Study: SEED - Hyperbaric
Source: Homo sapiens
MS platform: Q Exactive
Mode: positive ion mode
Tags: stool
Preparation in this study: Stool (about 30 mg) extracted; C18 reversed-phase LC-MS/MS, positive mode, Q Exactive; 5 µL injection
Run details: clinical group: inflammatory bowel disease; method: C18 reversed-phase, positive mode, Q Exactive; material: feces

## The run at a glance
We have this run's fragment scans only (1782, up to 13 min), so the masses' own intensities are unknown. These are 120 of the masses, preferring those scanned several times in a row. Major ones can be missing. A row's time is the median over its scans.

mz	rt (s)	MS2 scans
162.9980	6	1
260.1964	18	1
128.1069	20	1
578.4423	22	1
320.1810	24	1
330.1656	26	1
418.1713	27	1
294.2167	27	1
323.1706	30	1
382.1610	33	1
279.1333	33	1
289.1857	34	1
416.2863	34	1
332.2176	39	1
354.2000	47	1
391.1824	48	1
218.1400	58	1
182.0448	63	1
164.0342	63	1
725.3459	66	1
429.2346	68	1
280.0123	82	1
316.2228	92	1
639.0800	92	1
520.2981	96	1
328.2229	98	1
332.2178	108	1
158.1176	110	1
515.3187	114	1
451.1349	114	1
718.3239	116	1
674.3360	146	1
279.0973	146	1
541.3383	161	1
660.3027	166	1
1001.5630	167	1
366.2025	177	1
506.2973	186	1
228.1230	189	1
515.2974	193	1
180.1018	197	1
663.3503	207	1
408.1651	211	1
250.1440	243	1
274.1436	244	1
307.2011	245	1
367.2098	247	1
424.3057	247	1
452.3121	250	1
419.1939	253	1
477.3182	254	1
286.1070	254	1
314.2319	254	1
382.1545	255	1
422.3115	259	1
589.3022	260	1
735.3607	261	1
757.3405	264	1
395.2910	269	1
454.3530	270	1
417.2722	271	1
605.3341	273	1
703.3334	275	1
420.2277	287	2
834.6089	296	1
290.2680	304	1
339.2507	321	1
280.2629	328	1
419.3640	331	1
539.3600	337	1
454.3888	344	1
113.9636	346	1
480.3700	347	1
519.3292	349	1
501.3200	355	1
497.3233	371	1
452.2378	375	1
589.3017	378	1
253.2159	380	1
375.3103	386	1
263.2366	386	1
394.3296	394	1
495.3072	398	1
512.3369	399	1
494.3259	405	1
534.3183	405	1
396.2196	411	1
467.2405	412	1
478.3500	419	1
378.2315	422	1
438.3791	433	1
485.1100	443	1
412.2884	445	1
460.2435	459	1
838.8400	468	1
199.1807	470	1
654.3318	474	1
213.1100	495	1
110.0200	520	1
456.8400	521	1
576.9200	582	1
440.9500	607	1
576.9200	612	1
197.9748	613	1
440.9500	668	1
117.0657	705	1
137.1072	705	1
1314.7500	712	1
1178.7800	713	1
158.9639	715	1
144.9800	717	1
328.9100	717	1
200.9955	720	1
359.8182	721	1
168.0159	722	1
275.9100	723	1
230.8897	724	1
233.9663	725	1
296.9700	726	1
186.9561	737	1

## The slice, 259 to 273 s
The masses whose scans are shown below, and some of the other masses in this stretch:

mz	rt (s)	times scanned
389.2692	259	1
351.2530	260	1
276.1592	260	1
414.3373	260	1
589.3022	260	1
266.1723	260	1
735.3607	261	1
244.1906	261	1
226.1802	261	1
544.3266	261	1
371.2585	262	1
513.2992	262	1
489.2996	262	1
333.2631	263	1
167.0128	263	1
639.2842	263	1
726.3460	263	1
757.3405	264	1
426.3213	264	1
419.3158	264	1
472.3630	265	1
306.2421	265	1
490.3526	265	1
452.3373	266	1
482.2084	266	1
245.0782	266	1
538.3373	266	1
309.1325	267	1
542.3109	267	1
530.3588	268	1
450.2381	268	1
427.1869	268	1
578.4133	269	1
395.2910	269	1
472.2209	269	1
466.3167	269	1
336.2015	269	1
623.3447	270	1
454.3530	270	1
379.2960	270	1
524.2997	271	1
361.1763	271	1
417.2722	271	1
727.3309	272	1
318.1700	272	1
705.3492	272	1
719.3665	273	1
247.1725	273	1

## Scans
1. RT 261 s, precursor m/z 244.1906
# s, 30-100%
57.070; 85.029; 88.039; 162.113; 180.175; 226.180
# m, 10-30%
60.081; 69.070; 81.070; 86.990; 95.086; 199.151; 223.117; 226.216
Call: Ion formula probably C13H26NO3+. (p = 0.70)

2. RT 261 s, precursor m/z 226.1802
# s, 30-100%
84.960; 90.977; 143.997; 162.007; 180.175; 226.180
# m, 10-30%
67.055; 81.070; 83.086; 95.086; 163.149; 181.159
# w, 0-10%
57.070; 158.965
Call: Ion formula probably C13H24NO2+. A better scan would help confirm this. Some main peaks are unassigned, so the spectrum may be mixed.

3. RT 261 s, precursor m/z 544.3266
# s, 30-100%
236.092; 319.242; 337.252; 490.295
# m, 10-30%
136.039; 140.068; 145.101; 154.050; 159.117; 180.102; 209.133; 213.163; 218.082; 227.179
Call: C31H46NO7+; most likely C31H45NO7 as [M+H]+. No structure assigned. (p = 0.92). Likely class: Steroids and steroid derivatives.
Ranked candidates for C31H45NO7 [M+H]+: CC(CCC(=O)Nc1ccc(O)c(C(=O)O)c1)C1CCC2C3C(O)CC4CC(O)CCC4(C)C3CC(O)C12C (in silico) 0.17; something else 0.83

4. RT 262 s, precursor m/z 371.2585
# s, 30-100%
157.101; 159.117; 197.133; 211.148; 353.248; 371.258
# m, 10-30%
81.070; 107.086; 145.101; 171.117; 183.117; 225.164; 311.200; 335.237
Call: The ion is C24H35O3+. (p = 1.00) Likely class: Steroids and steroid derivatives. May be an in-source fragment.

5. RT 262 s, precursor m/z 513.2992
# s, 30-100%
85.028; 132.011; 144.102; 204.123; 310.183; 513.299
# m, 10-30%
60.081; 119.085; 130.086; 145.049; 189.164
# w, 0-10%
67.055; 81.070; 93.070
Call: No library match. Candidate ion formulas, none certain: C26H45N2O6S+, score 0.44. Small ions: 119.085 C9H11+, 93.070 C7H9+, 85.028 C4H5O2+, 67.055 C5H7+, 60.081 C3H10N+. Commonly read as 85.028 (the acylcarnitine marker), though other structures fit.

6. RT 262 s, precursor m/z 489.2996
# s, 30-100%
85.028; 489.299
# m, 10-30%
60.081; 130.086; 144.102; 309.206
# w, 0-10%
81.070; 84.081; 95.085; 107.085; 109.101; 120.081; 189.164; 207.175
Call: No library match. Candidate ion formulas, none certain: C24H45N2O6S+, score 0.28. Small ions: 144.102 C7H14NO2+, 95.085 C7H11+, 85.028 C4H5O2+, 84.081 C5H10N+, 60.081 C3H10N+. Commonly read as 85.028 (the acylcarnitine marker), though other structures fit.

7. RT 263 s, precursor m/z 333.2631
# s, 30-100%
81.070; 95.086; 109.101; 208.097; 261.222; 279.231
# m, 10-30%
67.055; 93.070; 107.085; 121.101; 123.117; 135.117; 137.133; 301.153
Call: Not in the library, but it fragments like 13,14-dihydro Prostaglandin F1-alpha (CCCCCC(O)CCC1C(O)CC(O)C1CCCCCCC(=O)O) offset by -26.0157 = -C2H2. Formula C18H36O5, [M+H]+. The link is tentative.

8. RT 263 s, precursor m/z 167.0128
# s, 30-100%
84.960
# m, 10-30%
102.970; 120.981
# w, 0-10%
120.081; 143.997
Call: Likely inorganic or metal-containing ion. (p = 0.80)

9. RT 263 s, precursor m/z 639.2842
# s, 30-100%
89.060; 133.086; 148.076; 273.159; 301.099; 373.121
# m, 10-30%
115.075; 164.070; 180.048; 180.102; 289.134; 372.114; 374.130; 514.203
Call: Ion formula probably C33H43N4O7S+. (p = 0.55)

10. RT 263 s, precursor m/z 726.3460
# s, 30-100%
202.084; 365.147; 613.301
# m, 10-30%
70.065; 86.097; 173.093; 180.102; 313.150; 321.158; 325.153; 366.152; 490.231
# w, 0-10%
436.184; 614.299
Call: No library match. Formula: undetermined. Small ions: 86.097 C5H12N+, 70.065 C4H8N+. Commonly read as 70.065 (proline immonium), though other structures fit.

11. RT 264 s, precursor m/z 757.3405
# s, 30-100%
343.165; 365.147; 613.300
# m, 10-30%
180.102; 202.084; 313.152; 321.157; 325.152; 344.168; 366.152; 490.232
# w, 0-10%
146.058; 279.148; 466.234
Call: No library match. Candidate ion formulas, none certain: C35H53N2O16+, score 0.09.

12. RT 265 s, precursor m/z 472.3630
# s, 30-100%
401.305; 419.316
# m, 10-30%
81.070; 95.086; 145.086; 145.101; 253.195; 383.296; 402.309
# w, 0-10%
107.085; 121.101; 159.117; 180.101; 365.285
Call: C26H50NO6+; most likely C26H46O6 as [M+NH4]+. No structure assigned. (p = 0.88).
Ranked candidates for C26H46O6 [M+NH4]+: 27-Norcholestanehexol, CC(CCC(O)C(O)CO)C1CCC2C3C(O)CC4CC(O)CCC4(C)C3CC(O)C12C 0.44; something else 0.56

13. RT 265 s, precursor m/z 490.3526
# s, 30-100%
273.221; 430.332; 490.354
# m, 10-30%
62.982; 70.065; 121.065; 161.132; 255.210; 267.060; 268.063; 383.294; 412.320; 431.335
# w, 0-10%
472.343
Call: The ion is C29H48NO5+. (p = 1.00) Likely class: Steroids and steroid derivatives.

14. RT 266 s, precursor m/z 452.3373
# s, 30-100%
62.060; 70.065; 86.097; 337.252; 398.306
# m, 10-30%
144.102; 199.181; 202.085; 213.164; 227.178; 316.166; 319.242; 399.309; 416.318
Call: C26H46NO5+; most likely C26H45NO5 as [M+H]+. No structure assigned. (p = 0.95)

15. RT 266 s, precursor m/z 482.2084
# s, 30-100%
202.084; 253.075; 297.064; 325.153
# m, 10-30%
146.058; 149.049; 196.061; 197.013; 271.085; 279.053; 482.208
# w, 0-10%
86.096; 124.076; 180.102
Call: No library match. Formula: undetermined. Small ions: 124.076 C7H10NO+, 86.096 C5H12N+.

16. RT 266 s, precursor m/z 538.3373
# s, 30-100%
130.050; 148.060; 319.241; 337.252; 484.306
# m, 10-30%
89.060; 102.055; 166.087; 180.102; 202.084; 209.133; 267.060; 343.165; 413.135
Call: [M+H]+ of C29H47NO8. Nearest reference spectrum Glu-CA, C(CCC(=O)O)(NC(=O)CCC(C)C1CCC2C3C(O)CC4CC(O)CCC4(C)C3CC(O)C12C)C(=O)O; the fit is partial, so an isomer is as likely.

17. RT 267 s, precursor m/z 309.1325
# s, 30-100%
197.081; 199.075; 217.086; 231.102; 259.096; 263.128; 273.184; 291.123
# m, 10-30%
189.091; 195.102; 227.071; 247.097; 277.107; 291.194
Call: C16H21O6+; most likely C16H20O6 as [M+H]+. No structure assigned. (p = 0.95) Likely class: Prenol lipids.

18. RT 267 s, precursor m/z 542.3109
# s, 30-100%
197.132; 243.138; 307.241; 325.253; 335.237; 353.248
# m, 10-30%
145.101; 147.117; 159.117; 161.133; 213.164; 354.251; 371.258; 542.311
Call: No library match. Candidate ion formulas, none certain: C31H44NO7+, score 0.81. Small ions: 161.133 C12H17+, 159.117 C12H15+, 147.117 C11H15+, 145.101 C11H13+.

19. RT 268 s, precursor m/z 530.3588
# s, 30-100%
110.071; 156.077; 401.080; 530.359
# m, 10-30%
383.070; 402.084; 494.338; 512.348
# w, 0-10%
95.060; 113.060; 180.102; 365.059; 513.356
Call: [M+H]+ of C30H47N3O5; probably His-CDCA, CC(CCC(=O)NC(Cc1cnc[nH]1)C(=O)O)C1CCC2C3C(O)CC4CC(O)CCC4(C)C3CCC12C or a near isomer. (p = 0.76) Likely class: Steroids and steroid derivatives.

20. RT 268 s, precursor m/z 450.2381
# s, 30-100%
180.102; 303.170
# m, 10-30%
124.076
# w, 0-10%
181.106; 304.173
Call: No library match. Candidate ion formulas, none certain: C26H32N3O4+, score 0.82. The first would be C26H31N3O4 as [M+H]+. Small ions: 124.076 C7H10NO+.

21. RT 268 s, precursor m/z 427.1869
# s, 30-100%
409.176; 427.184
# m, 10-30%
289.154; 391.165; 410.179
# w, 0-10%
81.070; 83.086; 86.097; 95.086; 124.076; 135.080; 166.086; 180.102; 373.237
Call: The ion is C23H27N2O6+. (p = 0.96)

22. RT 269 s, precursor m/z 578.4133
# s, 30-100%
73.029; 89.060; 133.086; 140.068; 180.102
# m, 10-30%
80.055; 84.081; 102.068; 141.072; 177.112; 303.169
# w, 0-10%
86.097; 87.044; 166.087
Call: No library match. Formula: undetermined. Small ions: 166.087 C9H12NO2+, 89.060 C4H9O2+, 87.044 C4H7O2+, 84.081 C5H10N+, 73.029 C3H5O2+. Commonly read as 89.060 (polyethylene glycol unit), though other structures fit.

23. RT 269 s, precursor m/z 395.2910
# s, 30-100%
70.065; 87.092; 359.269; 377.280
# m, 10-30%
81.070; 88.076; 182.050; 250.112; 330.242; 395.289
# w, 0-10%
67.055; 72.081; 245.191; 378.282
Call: C22H39N2O4+; most likely C22H38N2O4 as [M+H]+. No structure assigned. (p = 0.83)

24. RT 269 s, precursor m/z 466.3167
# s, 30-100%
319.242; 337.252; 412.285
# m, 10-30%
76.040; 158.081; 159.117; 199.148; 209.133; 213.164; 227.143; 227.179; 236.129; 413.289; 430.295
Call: Neutral formula C26H43NO6 ([M+H]+); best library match glycocholic acid, SMILES CC(CCC(O)=NCC(=O)O)C1CCC2C3C(O)CC4CC(O)CCC4(C)C3CC(O)C12C. Belongs to Lipids and lipid-like molecules / Steroids and steroid derivatives.

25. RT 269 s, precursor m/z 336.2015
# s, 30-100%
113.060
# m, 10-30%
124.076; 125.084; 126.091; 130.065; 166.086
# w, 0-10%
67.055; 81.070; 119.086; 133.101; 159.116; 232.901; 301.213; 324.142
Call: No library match. Candidate ion formulas, none certain: C15H30NO7+, score 0.74. Small ions: 130.065 C9H8N+, 126.091 C7H12NO+, 124.076 C7H10NO+, 119.086 C9H11+, 113.060 C6H9O2+. Commonly read as 130.065 (indole methylene), though other structures fit.

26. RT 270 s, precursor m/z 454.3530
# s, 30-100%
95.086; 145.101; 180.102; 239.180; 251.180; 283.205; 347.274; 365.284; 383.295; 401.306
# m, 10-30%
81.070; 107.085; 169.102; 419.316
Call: The ion is C26H48NO5+. (p = 0.97) Likely class: Steroids and steroid derivatives.

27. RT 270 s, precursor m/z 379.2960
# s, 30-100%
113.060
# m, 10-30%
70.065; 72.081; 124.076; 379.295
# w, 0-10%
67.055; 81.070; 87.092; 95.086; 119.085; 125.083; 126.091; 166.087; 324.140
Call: C22H39N2O3+; most likely C22H38N2O3 as [M+H]+. No structure assigned. A better scan would help confirm this. (p = 0.77)

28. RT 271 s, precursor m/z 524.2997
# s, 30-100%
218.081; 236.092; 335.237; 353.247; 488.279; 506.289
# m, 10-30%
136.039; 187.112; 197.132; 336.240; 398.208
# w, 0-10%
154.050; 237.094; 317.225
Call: Ion formula probably C31H42NO6+. (p = 0.53)

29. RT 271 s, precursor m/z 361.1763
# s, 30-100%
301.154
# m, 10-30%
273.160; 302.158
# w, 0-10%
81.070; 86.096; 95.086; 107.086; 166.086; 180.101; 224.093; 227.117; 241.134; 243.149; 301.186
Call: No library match. Candidate ion formulas, none certain: C19H25N2O5+, score 0.22. Small ions: 107.086 C8H11+.

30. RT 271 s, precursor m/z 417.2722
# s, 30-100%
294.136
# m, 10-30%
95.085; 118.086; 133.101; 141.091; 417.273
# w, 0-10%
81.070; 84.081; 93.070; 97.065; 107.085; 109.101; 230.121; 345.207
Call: Appears at about the same time as scan 23, and the two masses fit one molecule, C22H38N2O4, as [M+H]+ there and [M+Na]+ here. That would make the ion C22H38N2NaO4+.

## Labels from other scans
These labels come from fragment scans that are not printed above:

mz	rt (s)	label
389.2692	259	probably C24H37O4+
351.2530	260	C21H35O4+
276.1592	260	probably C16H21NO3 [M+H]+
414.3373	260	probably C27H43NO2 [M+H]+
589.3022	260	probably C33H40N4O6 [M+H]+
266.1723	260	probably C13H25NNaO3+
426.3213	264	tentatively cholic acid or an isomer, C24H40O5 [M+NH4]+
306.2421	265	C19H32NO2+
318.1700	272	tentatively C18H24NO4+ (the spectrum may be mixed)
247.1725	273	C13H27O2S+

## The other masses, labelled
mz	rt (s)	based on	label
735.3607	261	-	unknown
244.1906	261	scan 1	tentatively C13H26NO3+
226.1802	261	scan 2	tentatively C13H24NO2+ (the spectrum may be mixed)
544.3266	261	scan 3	probably C31H45NO7 [M+H]+
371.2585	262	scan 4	C24H35O3+
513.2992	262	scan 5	unknown
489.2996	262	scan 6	unknown
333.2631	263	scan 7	probably C18H36O5 [M+H]+
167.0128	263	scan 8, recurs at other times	probably an inorganic or metal-containing ion (perhaps background, or a peak's tail)
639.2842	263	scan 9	tentatively C33H43N4O7S+
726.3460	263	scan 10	unknown
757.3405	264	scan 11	unknown
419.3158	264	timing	probably [M+H-2H2O]+ of the molecule that gives 472.3630 (C26H46O6)
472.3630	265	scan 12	probably C26H46O6 [M+NH4]+
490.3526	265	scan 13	C29H48NO5+
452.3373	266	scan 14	probably C26H45NO5 [M+H]+
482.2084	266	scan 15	unknown
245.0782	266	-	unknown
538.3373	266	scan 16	tentatively Glu-CA or an isomer, C29H47NO8 [M+H]+
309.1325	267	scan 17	probably C16H20O6 [M+H]+
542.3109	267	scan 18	unknown
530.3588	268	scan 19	likely His-CDCA or an isomer, C30H47N3O5 [M+H]+
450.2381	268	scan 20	unknown
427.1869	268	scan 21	C23H27N2O6+
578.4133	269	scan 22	unknown
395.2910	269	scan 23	probably C22H38N2O4 [M+H]+
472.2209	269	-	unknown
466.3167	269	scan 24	putatively glycocholic acid, C26H43NO6 [M+H]+
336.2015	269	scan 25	unknown
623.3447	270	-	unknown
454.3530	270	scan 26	C26H48NO5+
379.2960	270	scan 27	probably C22H38N2O3 [M+H]+
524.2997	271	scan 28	tentatively C31H42NO6+
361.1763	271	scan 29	unknown
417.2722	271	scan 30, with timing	probably [M+Na]+ of the molecule that gives 395.2910 (C22H38N2O4)
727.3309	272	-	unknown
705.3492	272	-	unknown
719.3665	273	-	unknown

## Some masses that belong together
- At 265 s, 2 masses probably come from one molecule, C26H46O6: 472.3630 [M+NH4]+ and 419.3158 [M+H-2H2O]+.
- At 269 s, 2 masses probably come from one molecule, C22H38N2O4: 395.2910 [M+H]+ and 417.2722 [M+Na]+.